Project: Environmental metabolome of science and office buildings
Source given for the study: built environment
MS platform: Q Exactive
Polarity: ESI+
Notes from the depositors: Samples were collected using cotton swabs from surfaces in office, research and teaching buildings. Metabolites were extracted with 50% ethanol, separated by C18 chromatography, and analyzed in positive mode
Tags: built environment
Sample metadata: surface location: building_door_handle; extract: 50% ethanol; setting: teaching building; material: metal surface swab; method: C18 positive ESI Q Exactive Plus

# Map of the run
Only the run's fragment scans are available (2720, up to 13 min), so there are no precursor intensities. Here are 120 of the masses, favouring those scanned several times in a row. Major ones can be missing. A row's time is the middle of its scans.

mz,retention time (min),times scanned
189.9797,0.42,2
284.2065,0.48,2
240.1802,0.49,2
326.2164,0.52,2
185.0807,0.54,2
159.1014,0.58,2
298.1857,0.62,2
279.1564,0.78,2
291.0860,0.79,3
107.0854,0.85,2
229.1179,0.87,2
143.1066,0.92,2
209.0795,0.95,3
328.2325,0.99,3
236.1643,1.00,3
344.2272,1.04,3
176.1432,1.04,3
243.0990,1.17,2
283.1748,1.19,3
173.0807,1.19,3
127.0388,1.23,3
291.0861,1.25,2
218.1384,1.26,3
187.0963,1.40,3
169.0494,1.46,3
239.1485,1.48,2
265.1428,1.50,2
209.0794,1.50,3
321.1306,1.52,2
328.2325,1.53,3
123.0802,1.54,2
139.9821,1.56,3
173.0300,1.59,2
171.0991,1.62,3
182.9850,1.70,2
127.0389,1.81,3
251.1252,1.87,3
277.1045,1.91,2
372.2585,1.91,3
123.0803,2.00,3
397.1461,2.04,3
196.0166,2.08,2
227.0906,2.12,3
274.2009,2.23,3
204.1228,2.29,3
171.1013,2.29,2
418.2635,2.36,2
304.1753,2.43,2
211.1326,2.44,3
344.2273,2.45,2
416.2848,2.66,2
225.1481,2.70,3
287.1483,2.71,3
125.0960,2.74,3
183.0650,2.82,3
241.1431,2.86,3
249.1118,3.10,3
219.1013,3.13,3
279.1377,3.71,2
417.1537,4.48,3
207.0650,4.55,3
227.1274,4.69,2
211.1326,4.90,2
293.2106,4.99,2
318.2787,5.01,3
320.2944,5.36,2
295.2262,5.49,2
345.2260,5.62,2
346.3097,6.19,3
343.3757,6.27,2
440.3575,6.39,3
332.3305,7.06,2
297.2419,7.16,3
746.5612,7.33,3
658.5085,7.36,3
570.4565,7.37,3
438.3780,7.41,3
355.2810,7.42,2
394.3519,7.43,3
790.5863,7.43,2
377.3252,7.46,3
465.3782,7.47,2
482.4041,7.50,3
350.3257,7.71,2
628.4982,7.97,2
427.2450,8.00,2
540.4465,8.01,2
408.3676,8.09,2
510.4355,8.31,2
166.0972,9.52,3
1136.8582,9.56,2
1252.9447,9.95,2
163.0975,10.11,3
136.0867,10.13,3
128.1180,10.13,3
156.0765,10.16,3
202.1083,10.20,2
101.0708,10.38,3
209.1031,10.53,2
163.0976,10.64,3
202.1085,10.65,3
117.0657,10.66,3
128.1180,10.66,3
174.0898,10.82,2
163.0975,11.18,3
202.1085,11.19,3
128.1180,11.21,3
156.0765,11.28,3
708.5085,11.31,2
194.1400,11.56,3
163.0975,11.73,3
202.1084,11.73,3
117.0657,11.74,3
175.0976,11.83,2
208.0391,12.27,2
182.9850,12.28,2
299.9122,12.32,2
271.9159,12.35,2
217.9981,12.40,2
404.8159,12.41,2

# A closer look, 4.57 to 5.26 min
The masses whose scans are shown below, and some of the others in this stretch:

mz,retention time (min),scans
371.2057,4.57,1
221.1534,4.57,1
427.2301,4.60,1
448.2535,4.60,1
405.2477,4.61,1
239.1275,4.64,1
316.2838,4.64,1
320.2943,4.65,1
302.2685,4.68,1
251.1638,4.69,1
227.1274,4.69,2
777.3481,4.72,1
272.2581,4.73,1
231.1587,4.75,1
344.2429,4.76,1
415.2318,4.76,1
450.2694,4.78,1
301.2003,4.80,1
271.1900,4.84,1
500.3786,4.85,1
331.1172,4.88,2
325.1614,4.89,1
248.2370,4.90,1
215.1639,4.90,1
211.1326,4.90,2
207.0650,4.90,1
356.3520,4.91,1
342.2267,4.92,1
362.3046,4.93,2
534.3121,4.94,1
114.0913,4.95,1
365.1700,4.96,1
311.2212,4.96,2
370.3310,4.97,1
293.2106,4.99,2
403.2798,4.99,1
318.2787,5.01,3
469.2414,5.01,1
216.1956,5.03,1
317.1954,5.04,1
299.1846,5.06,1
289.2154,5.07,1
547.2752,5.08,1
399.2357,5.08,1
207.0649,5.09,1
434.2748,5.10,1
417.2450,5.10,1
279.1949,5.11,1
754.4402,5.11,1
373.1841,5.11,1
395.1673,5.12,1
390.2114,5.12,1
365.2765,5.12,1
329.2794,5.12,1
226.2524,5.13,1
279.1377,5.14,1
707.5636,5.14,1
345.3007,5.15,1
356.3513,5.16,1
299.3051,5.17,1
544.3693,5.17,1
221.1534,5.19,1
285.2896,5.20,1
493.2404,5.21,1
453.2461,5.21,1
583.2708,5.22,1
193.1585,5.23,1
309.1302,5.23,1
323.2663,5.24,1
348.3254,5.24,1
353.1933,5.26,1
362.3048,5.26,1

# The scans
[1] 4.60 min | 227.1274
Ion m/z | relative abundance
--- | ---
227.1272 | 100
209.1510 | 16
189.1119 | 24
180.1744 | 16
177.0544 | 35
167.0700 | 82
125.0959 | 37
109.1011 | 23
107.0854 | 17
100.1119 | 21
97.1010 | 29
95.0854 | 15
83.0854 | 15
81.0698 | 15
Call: The ion is C12H19O4+. May be an in-source fragment.
Peaks: 81.0698 = C6H9+; 83.0854 = C6H11+; 95.0854 = C7H11+; 97.1010 = C7H13+; 107.0854 = C8H11+; 109.1011 = C8H13+; 125.0959 = C8H13O+; 167.0700 = C9H11O3+ loss of C3H8O; 189.1119 = C9H17O4+ loss of C3H2; 227.1272 = C12H19O4+ (precursor)

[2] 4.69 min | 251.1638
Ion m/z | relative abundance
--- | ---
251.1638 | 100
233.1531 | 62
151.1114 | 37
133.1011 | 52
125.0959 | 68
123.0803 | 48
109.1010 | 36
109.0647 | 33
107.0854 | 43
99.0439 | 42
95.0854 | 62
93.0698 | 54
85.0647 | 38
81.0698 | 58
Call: Ion C15H23O3+, likely [M+H]+ of C15H22O3; structure open.
Peaks: 81.0698 = C6H9+; 85.0647 = C5H9O+; 93.0698 = C7H9+; 95.0854 = C7H11+; 99.0439 = C5H7O2+; 107.0854 = C8H11+; 109.0647 = C7H9O+; 109.1010 = C8H13+; 123.0803 = C8H11O+; 125.0959 = C8H13O+; 133.1011 = C10H13+; 151.1114 = C10H15O+; 233.1531 = C15H21O2+ loss of H2O; 251.1638 = C15H23O3+ (precursor)

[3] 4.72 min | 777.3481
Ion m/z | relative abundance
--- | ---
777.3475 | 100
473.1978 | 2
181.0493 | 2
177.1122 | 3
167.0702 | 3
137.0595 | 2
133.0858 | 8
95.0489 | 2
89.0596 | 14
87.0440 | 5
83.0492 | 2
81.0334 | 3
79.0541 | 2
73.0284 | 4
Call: Tentative composition C34H58NaO18+. This ion alone may not settle the call.
Peaks: 73.0284 = C3H5O2+; 79.0541 = C6H7+; 81.0334 = C5H5O+; 83.0492 = C5H7O+; 87.0440 = C4H7O2+; 89.0596 = C4H9O2+; 95.0489 = C6H7O+; 133.0858 = C6H13O3+; 137.0595 = C8H9O2+; 167.0702 = C9H11O3+; 177.1122 = C8H17O4+; 181.0493 = C9H9O4+; 473.1978 = C20H34NaO11+; 777.3475 = C34H58NaO18+ (precursor)

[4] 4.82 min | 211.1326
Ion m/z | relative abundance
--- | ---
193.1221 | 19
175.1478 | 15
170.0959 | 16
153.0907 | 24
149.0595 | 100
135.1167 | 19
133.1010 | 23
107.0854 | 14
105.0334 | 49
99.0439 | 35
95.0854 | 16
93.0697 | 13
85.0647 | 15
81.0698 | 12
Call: The ion is C12H19O3+.
Peaks: 81.0698 = C6H9+; 85.0647 = C5H9O+; 93.0697 = C7H9+; 95.0854 = C7H11+; 99.0439 = C5H7O2+; 105.0334 = C7H5O+; 107.0854 = C8H11+; 133.1010 = C10H13+ loss of C2H6O3; 135.1167 = C10H15+ loss of C2H4O3; 149.0595 = C9H9O2+; 153.0907 = C9H13O2+ loss of C3H6O; 193.1221 = C12H17O2+ loss of H2O

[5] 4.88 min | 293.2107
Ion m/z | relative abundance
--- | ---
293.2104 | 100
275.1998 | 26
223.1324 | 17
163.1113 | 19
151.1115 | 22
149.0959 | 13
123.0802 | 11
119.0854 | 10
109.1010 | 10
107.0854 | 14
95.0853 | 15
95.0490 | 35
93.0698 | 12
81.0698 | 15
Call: The ion is C18H29O3+.
Peaks: 81.0698 = C6H9+; 93.0698 = C7H9+; 95.0490 = C6H7O+; 95.0853 = C7H11+; 107.0854 = C8H11+; 109.1010 = C8H13+; 119.0854 = C9H11+; 123.0802 = C8H11O+; 149.0959 = C10H13O+; 151.1115 = C10H15O+; 163.1113 = C11H15O+; 223.1324 = C13H19O3+ loss of C5H10; 275.1998 = C18H27O2+ loss of H2O; 293.2104 = C18H29O3+ (precursor)

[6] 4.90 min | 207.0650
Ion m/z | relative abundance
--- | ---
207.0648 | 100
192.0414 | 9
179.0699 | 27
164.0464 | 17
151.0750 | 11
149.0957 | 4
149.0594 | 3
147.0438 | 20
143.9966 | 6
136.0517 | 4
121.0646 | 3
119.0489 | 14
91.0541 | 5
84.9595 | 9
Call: The ion is C11H11O4+.
Peaks: 91.0541 = C7H7+; 119.0489 = C8H7O+ loss of C3H4O3; 121.0646 = C8H9O+ loss of C3H2O3; 136.0517 = C8H8O2+•; 147.0438 = C9H7O2+ loss of C2H4O2; 149.0594 = C9H9O2+ loss of C2H2O2; 151.0750 = C9H11O2+ loss of C2O2; 164.0464 = C9H8O3+•; 179.0699 = C10H11O3+ loss of CO; 192.0414 = C10H8O4+•; 207.0648 = C11H11O4+ (precursor)

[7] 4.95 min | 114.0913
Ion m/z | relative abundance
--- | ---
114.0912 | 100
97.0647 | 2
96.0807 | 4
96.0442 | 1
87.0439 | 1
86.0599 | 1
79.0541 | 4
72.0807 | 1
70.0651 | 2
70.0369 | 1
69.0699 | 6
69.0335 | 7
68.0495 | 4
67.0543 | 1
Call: The ion is C6H12NO+.
Peaks: 67.0543 = C5H7+ loss of CH5NO; 68.0495 = C4H6N+ loss of C2H6O; 69.0335 = C4H5O+ loss of C2H7N; 69.0699 = C5H9+ loss of CH3NO; 70.0651 = C4H8N+ loss of C2H4O; 72.0807 = C4H10N+ loss of C2H2O; 79.0541 = C6H7+ loss of H2O + NH3; 86.0599 = C4H8NO+ loss of C2H4; 96.0807 = C6H10N+ loss of H2O; 97.0647 = C6H9O+ loss of NH3; 114.0912 = C6H12NO+ (precursor)

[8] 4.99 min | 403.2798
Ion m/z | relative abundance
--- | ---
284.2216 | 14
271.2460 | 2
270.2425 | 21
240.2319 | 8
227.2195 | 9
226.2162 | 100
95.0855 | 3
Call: Tentative composition C20H39N2O6+. Class: Carboxylic acids and derivatives.
Structure candidates for C20H38N2O6 [M+H]+, most likely first: CCCCCCCCCCCC(=O)N(CCO)CCN(CC(=O)O)CC(=O)O 28%; CCCCCCCCCCCC(=O)NCCN(CCOCC(=O)O)CC(=O)O 10%; not listed 62%
Peaks: 226.2162 = C14H28NO+; 240.2319 = C15H30NO+; 270.2425 = C16H32NO2+; 284.2216 = C16H30NO3+

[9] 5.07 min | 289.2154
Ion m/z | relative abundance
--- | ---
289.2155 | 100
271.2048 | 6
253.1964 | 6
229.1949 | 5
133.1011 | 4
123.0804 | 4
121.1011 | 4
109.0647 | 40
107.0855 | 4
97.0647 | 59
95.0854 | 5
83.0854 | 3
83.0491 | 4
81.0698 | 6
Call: Ion C19H29O2+, likely [M+H]+ of C19H28O2; structure open.
Structure candidates for C19H28O2 [M+H]+, most likely first: Testosterone, CC12CCC(=O)C=C1CCC1C2CCC2(C)C(O)CCC12 28%; Benorterone, CC12CCC(=O)C=C1CC1C2CCC2(C)C1CCC2(C)O 7%; CC12CC(=O)C=C1CCC1C2CCC2(C)C1CCC2(C)O 4%; CC12CCCC1C1C(O)CC3=CC(=O)CCC3(C)C1CC2 4%; not listed 57%
Peaks: 81.0698 = C6H9+; 83.0491 = C5H7O+; 83.0854 = C6H11+; 95.0854 = C7H11+; 97.0647 = C6H9O+; 107.0855 = C8H11+; 109.0647 = C7H9O+; 121.1011 = C9H13+; 123.0804 = C8H11O+; 133.1011 = C10H13+; 229.1949 = C17H25+ loss of C2H4O2; 271.2048 = C19H27O+ loss of H2O; 289.2155 = C19H29O2+ (precursor)

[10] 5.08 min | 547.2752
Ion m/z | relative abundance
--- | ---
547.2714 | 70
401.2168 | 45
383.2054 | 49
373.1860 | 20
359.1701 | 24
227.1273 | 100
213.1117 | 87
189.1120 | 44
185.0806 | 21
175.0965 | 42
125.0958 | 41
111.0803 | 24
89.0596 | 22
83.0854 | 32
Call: Tentative composition C26H43O12+. This ion alone may not settle the call.
Peaks: 83.0854 = C6H11+; 89.0596 = C4H9O2+; 111.0803 = C7H11O+; 125.0958 = C8H13O+; 175.0965 = C8H15O4+; 185.0806 = C9H13O4+; 189.1120 = C9H17O4+; 213.1117 = C11H17O4+; 227.1273 = C12H19O4+; 359.1701 = C17H27O8+; 373.1860 = C18H29O8+; 383.2054 = C20H31O7+; 401.2168 = C20H33O8+; 547.2714 = C26H43O12+ (precursor)

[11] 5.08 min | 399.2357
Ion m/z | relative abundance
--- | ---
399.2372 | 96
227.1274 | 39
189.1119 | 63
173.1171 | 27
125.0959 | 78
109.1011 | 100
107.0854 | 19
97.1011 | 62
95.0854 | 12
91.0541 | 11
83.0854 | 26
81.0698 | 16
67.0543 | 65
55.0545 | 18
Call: Ion C21H35O7+, likely [M+H]+ of C21H34O7; structure open. A better scan would help confirm this.
Peaks: 55.0545 = C4H7+; 67.0543 = C5H7+; 81.0698 = C6H9+; 83.0854 = C6H11+; 91.0541 = C7H7+; 95.0854 = C7H11+; 97.1011 = C7H13+; 107.0854 = C8H11+; 109.1011 = C8H13+; 125.0959 = C8H13O+; 173.1171 = C9H17O3+; 189.1119 = C9H17O4+; 227.1274 = C12H19O4+; 399.2372 = C21H35O7+ (precursor)

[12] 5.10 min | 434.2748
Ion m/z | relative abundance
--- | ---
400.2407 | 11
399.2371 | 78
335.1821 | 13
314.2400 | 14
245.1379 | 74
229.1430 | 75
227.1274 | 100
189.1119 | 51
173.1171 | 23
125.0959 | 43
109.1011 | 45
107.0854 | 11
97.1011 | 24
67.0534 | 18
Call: Ion C21H40NO8+, likely [M+NH4]+ of C21H36O8; structure open.
Peaks: 67.0534 = C5H7+; 97.1011 = C7H13+; 107.0854 = C8H11+; 109.1011 = C8H13+; 125.0959 = C8H13O+; 173.1171 = C9H17O3+; 189.1119 = C9H17O4+; 227.1274 = C12H19O4+; 229.1430 = C12H21O4+; 245.1379 = C12H21O5+; 399.2371 = C21H35O7+ loss of H2O + NH3

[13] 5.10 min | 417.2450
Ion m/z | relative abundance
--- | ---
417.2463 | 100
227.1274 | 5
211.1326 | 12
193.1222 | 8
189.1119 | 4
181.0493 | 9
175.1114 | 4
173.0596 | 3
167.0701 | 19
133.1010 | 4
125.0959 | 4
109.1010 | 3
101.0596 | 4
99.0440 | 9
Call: Tentative composition C17H33N6O6+. This spectrum alone may not be enough to confirm it.
Peaks: 99.0440 = C5H7O2+; 101.0596 = C5H9O2+; 109.1010 = C8H13+; 125.0959 = C8H13O+; 133.1010 = C10H13+; 167.0701 = C9H11O3+; 173.0596 = C11H9O2+; 175.1114 = C12H15O+; 181.0493 = C9H9O4+; 189.1119 = C9H17O4+; 193.1222 = C12H17O2+; 211.1326 = C12H19O3+; 227.1274 = C12H19O4+; 417.2463 = C17H33N6O6+ (precursor)

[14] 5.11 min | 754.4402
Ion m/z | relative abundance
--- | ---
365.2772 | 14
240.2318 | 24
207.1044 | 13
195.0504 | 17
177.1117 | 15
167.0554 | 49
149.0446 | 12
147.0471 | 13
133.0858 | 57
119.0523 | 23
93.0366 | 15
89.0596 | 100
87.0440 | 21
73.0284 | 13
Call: Low-mass fragments fit 149.0446 C5H9O5+, 133.0858 C6H13O3+, 89.0596 C4H9O2+, 87.0440 C4H7O2+, 73.0284 C3H5O2+. Commonly read as 133.0858 (polyethylene glycol unit), 89.0596 (polyethylene glycol unit), though other structures fit.

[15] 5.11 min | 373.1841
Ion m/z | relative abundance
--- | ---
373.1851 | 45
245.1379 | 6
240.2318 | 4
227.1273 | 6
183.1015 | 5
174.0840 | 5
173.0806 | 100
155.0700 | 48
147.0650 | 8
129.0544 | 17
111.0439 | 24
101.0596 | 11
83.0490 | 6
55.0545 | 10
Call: Ion C18H29O8+, likely [M+H]+ of C18H28O8; structure open.
Structure candidates for C18H28O8 [M+H]+, most likely first: O=C1CCCCC(=O)OCCOC(=O)CCCCC(=O)OCCCCO1 (in silico) 12%; O=C1CCCCC(=O)OCCCCOC(=O)CCC(=O)OCCCCO1 (in silico) 3%; not listed 85%
Peaks: 55.0545 = C4H7+; 83.0490 = C5H7O+; 101.0596 = C5H9O2+; 111.0439 = C6H7O2+; 129.0544 = C6H9O3+; 147.0650 = C6H11O4+; 155.0700 = C8H11O3+; 173.0806 = C8H13O4+; 183.1015 = C10H15O3+; 227.1273 = C12H19O4+; 245.1379 = C12H21O5+; 373.1851 = C18H29O8+ (precursor)

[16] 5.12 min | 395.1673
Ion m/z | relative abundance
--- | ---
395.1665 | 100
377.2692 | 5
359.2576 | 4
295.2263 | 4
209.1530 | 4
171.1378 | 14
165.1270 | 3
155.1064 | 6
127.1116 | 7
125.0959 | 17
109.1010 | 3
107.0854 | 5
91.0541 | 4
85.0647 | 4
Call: Comes out with scan 15, and together they fit one molecule, C18H28O8, as [M+H]+ there and [M+Na]+ here. That would make the ion C18H28NaO8+.
Peaks: 85.0647 = C5H9O+; 91.0541 = C7H7+; 107.0854 = C8H11+; 109.1010 = C8H13+; 125.0959 = C8H13O+; 127.1116 = C8H15O+; 155.1064 = C9H15O2+; 165.1270 = C11H17O+; 171.1378 = C10H19O2+; 209.1530 = C13H21O2+; 395.1665 = C18H28NaO8+ (precursor)

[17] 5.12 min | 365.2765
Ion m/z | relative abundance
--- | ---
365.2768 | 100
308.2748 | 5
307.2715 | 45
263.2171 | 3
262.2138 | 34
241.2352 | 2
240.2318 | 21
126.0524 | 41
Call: [M+Na]+ of C19H38N2O3: Lauramidopropyl betaine, CCCCCCCCCCCC(=O)NCCC[N+](C)(C)CC(=O)[O-], or an isomer much like it.
Peaks: 126.0524 = C4H9NNaO2+; 240.2318 = C15H30NO+; 262.2138 = C15H29NNaO+; 307.2715 = C17H36N2NaO+ loss of C2H2O2; 365.2768 = C19H38N2NaO3+ (precursor)

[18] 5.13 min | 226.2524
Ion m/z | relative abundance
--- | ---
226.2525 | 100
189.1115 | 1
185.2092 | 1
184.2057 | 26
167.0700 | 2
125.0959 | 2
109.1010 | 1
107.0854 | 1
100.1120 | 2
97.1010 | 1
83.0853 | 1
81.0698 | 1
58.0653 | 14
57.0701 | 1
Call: The ion is C15H32N+.
Structure candidates for C15H32N [M]+, most likely first: decyl-dimethyl-prop-2-enylazanium, C=CC[N+](C)(C)CCCCCCCCCC 26%; not listed 74%
Peaks: 58.0653 = C3H8N+; 97.1010 = C7H13+; 100.1120 = C6H14N+; 109.1010 = C8H13+; 184.2057 = C12H26N+ loss of C3H6; 226.2525 = C15H32N+ (precursor)

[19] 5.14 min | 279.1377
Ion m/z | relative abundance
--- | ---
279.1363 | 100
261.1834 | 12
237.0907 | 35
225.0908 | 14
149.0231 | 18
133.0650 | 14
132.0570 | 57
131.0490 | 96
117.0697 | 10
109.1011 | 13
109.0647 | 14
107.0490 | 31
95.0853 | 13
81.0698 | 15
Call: Tentative composition C19H19O2+.
Peaks: 81.0698 = C6H9+; 95.0853 = C7H11+; 107.0490 = C7H7O+; 109.0647 = C7H9O+; 109.1011 = C8H13+; 117.0697 = C9H9+; 131.0490 = C9H7O+; 132.0570 = C9H8O+•; 133.0650 = C9H9O+; 225.0908 = C15H13O2+ loss of C4H6; 237.0907 = C16H13O2+ loss of C3H6; 279.1363 = C19H19O2+ (precursor)

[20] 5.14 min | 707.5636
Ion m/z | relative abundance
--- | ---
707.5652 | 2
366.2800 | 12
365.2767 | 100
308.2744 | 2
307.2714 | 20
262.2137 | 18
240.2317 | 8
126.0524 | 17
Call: Comes out with scan 17, and together they fit one molecule, C19H38N2O3, as [M+Na]+ there and [2M+Na]+ here. That would make the ion C38H76N4NaO6+.
Peaks: 126.0524 = C4H9NNaO2+; 240.2317 = C15H30NO+; 262.2137 = C15H29NNaO+; 307.2714 = C17H36N2NaO+; 707.5652 = C38H76N4NaO6+ (precursor)

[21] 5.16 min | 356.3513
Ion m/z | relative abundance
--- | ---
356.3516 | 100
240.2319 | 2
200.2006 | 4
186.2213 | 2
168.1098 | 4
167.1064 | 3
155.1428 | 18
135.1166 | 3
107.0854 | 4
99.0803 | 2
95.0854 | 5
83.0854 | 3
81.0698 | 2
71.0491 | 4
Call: Tentative composition C22H46NO2+.
Peaks: 71.0491 = C4H7O+; 81.0698 = C6H9+; 83.0854 = C6H11+; 95.0854 = C7H11+; 99.0803 = C6H11O+; 107.0854 = C8H11+; 135.1166 = C10H15+; 155.1428 = C10H19O+; 186.2213 = C12H28N+; 200.2006 = C12H26NO+; 240.2319 = C15H30NO+; 356.3516 = C22H46NO2+ (precursor)

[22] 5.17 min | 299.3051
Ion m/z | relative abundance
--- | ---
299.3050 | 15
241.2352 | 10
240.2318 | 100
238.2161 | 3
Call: Ion C18H39N2O+, likely [M]+ of C18H39N2O; structure open.
Structure candidates for C18H39N2O [M]+, most likely first: 3-(dodecanoylamino)propyl-trimethylazanium, CCCCCCCCCCCC(=O)NCCC[N+](C)(C)C 43%; not listed 57%
Peaks: 240.2318 = C15H30NO+ loss of C3H9N; 299.3050 = C18H39N2O+ (precursor)

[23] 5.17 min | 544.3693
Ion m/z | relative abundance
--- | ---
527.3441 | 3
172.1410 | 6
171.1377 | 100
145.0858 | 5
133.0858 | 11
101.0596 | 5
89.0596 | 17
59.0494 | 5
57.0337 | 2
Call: Ion C25H54NO11+, likely [M+NH4]+ of C25H50O11; structure open. Class: Glycerolipids.
Structure candidates for C25H50O11 [M+NH4]+, most likely first: CCCCCCCC(=O)OCCOCCOCCOCC(O)COCCOCCOCCOCCO (in silico) 14%; CCCCCCCC(=O)OCCOCC(O)COCCOCCOCCOCCOCCOCCO (in silico) 4%; CCCCCCCC(=O)OCCOCCOCCOCCOCC(O)COCCOCCOCCO (in silico) 3%; not listed 79%
Peaks: 59.0494 = C3H7O+; 89.0596 = C4H9O2+; 101.0596 = C5H9O2+; 133.0858 = C6H13O3+; 145.0858 = C7H13O3+; 171.1377 = C10H19O2+

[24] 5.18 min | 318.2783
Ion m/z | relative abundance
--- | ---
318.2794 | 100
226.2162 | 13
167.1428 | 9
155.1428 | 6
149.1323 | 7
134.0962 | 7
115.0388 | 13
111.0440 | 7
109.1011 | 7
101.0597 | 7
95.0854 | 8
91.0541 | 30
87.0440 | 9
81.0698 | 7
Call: Tentative composition C21H36NO+.
Peaks: 81.0698 = C6H9+; 91.0541 = C7H7+; 95.0854 = C7H11+; 109.1011 = C8H13+; 134.0962 = C9H12N+; 149.1323 = C11H17+; 155.1428 = C10H19O+; 167.1428 = C11H19O+; 226.2162 = C14H28NO+ loss of C7H8; 318.2794 = C21H36NO+ (precursor)

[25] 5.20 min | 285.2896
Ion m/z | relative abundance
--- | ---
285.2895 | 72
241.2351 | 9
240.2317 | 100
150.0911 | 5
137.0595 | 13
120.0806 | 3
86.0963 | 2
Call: Likely N-[3-(Dimethylamino)propyl]dodecanamide, CCCCCCCCCCCC(=O)NCCCN(C)C or a close isomer (C17H36N2O, [M+H]+).
Peaks: 240.2317 = C15H30NO+ loss of C2H7N; 285.2895 = C17H37N2O+ (precursor)

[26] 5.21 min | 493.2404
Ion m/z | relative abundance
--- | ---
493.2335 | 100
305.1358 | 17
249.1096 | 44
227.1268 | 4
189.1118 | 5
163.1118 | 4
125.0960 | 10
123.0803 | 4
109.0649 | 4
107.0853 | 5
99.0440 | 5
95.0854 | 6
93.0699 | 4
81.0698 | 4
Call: Low-mass fragments fit 163.1118 C11H15O+, 125.0960 C8H13O+, 123.0803 C8H11O+, 109.0649 C7H9O+, 107.0853 C8H11+, 99.0440 C5H7O2+, 95.0854 C7H11+, 93.0699 C7H9+, 81.0698 C6H9+. Candidate ion formulas, none certain: C24H38NaO9+, score 0.31.

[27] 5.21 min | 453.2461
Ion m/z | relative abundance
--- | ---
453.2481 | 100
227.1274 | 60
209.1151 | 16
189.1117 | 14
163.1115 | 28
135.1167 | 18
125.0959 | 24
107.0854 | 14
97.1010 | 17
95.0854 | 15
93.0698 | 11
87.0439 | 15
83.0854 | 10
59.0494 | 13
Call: Tentative composition C24H37O8+. This ion alone may not settle the call.
Peaks: 59.0494 = C3H7O+; 83.0854 = C6H11+; 87.0439 = C4H7O2+; 93.0698 = C7H9+; 95.0854 = C7H11+; 97.1010 = C7H13+; 107.0854 = C8H11+; 125.0959 = C8H13O+; 135.1167 = C10H15+; 163.1115 = C11H15O+; 189.1117 = C9H17O4+; 227.1274 = C12H19O4+; 453.2481 = C24H37O8+ (precursor)

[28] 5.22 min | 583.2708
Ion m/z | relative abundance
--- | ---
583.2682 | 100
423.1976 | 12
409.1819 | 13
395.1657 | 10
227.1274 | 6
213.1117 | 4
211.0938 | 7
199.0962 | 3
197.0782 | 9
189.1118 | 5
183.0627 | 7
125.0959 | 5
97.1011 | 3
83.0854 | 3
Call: Tentative composition C27H44NaO12+.
Peaks: 83.0854 = C6H11+; 97.1011 = C7H13+; 125.0959 = C8H13O+; 183.0627 = C7H12NaO4+; 189.1118 = C9H17O4+; 197.0782 = C8H14NaO4+; 199.0962 = C10H15O4+; 211.0938 = C9H16NaO4+; 213.1117 = C11H17O4+; 227.1274 = C12H19O4+; 395.1657 = C18H28NaO8+; 409.1819 = C19H30NaO8+; 423.1976 = C20H32NaO8+; 583.2682 = C27H44NaO12+ (precursor)

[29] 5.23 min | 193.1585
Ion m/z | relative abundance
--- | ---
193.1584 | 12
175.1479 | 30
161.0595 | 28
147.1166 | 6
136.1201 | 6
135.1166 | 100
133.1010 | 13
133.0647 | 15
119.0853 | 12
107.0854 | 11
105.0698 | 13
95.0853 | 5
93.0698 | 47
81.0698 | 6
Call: Ion C13H21O+, likely [M+H]+ of C13H20O; structure open.
Structure candidates for C13H20O [M+H]+, most likely first: Ionone, CC(=O)C=CC1C(C)=CCCC1(C)C 5%; 1-(3-methyl-6-prop-1-en-2-ylcyclohex-2-en-1-yl)propan-2-one, C=C(C)C1CCC(C)=CC1CC(C)=O 5%; pseudoionone, CC(=O)C=CC=C(C)CCC=C(C)C 4%; not listed 86%
Peaks: 81.0698 = C6H9+; 93.0698 = C7H9+; 95.0853 = C7H11+ loss of C6H10O; 105.0698 = C8H9+ loss of C5H12O; 107.0854 = C8H11+ loss of C5H10O; 119.0853 = C9H11+ loss of C4H10O; 133.1010 = C10H13+ loss of C3H8O; 135.1166 = C10H15+ loss of C3H6O; 147.1166 = C11H15+ loss of C2H6O; 175.1479 = C13H19+ loss of H2O; 193.1584 = C13H21O+ (precursor)

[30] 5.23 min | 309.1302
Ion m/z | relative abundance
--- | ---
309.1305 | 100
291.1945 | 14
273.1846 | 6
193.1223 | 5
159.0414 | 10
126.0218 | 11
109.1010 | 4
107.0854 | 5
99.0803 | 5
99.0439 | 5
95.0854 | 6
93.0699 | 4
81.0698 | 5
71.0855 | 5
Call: Tentative composition C14H22NaO6+.
Peaks: 71.0855 = C5H11+; 81.0698 = C6H9+; 93.0699 = C7H9+; 95.0854 = C7H11+; 99.0439 = C5H7O2+; 99.0803 = C6H11O+; 107.0854 = C8H11+; 109.1010 = C8H13+; 159.0414 = C8H8NaO2+; 193.1223 = C12H17O2+; 309.1305 = C14H22NaO6+ (precursor)

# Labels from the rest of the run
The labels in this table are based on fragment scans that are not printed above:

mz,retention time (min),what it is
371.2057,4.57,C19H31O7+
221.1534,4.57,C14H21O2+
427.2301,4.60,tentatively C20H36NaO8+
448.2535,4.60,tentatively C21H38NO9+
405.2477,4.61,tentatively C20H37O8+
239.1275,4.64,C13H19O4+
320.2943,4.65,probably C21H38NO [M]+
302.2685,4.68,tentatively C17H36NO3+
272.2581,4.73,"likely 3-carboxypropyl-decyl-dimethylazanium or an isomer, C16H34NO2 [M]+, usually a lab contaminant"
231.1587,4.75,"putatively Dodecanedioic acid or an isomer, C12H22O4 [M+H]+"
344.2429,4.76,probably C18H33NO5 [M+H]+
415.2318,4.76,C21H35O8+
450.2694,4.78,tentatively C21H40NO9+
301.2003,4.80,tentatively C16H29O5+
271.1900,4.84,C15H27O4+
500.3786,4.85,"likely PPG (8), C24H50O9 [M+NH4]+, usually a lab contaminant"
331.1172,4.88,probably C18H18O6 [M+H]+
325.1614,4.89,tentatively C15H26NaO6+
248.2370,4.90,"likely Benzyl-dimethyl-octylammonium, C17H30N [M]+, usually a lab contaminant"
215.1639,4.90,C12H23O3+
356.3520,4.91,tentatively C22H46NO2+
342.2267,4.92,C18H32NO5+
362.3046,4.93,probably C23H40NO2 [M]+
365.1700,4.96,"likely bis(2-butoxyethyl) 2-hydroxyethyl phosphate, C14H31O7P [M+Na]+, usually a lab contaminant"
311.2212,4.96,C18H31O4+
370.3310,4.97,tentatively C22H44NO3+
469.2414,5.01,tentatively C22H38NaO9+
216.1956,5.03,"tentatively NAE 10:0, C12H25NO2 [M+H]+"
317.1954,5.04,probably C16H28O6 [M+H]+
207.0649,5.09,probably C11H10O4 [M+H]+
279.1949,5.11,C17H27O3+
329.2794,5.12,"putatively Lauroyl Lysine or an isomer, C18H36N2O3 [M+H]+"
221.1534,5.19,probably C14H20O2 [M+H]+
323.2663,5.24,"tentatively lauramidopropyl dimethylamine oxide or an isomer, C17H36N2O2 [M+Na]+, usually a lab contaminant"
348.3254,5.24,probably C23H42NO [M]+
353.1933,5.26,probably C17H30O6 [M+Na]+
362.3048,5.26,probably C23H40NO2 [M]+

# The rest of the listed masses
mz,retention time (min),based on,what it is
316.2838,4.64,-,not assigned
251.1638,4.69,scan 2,probably C15H22O3 [M+H]+
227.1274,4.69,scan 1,C12H19O4+
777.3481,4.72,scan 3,tentatively C34H58NaO18+
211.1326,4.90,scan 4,C12H19O3+
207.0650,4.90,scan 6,C11H11O4+
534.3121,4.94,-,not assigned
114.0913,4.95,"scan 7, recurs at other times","C6H12NO+ (perhaps background, or a peak's tail)"
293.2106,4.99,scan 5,C18H29O3+
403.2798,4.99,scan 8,tentatively C20H39N2O6+
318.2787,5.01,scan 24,tentatively C21H36NO+
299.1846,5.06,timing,probably [M+H-H2O]+ of the molecule that gives 317.1954 (C16H28O6)
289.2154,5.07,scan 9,probably C19H28O2 [M+H]+
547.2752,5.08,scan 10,tentatively C26H43O12+
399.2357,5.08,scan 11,probably C21H34O7 [M+H]+
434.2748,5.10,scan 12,probably C21H36O8 [M+NH4]+
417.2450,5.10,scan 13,tentatively C17H33N6O6+
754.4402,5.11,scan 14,not assigned
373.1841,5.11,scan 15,probably C18H28O8 [M+H]+
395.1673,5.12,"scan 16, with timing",probably [M+Na]+ of the molecule that gives 373.1841 (C18H28O8)
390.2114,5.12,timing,probably [M+NH4]+ of the molecule that gives 373.1841 (C18H28O8)
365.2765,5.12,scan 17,"Lauramidopropyl betaine or an isomer, C19H38N2O3 [M+Na]+, usually a lab contaminant"
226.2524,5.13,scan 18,C15H32N+
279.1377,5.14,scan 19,tentatively C19H19O2+
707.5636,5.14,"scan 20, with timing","probably [2M+Na]+ of the molecule that gives 365.2765 (Lauramidopropyl betaine or an isomer), usually a lab contaminant"
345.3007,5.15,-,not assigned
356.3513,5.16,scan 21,tentatively C22H46NO2+
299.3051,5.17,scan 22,probably C18H39N2O [M]+
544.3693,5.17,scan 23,probably C25H50O11 [M+NH4]+
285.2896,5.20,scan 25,"likely N-[3-(Dimethylamino)propyl]dodecanamide or an isomer, C17H36N2O [M+H]+, usually a lab contaminant"
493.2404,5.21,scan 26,not assigned
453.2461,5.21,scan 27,tentatively C24H37O8+
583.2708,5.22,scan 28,tentatively C27H44NaO12+
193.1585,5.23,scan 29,probably C13H20O [M+H]+
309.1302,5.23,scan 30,tentatively C14H22NaO6+

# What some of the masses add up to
- At 5.04 min, 2 masses probably come from one molecule, C16H28O6: 317.1954 [M+H]+ and 299.1846 [M+H-H2O]+.
- At 5.11 min, 3 masses probably come from one molecule, C18H28O8: 373.1841 [M+H]+, 395.1673 [M+Na]+ and 390.2114 [M+NH4]+.
- At 5.12 min, 2 masses probably come from one molecule, Lauramidopropyl betaine or an isomer (C19H38N2O3), usually a lab contaminant: 365.2765 [M+Na]+ and 707.5636 [2M+Na]+.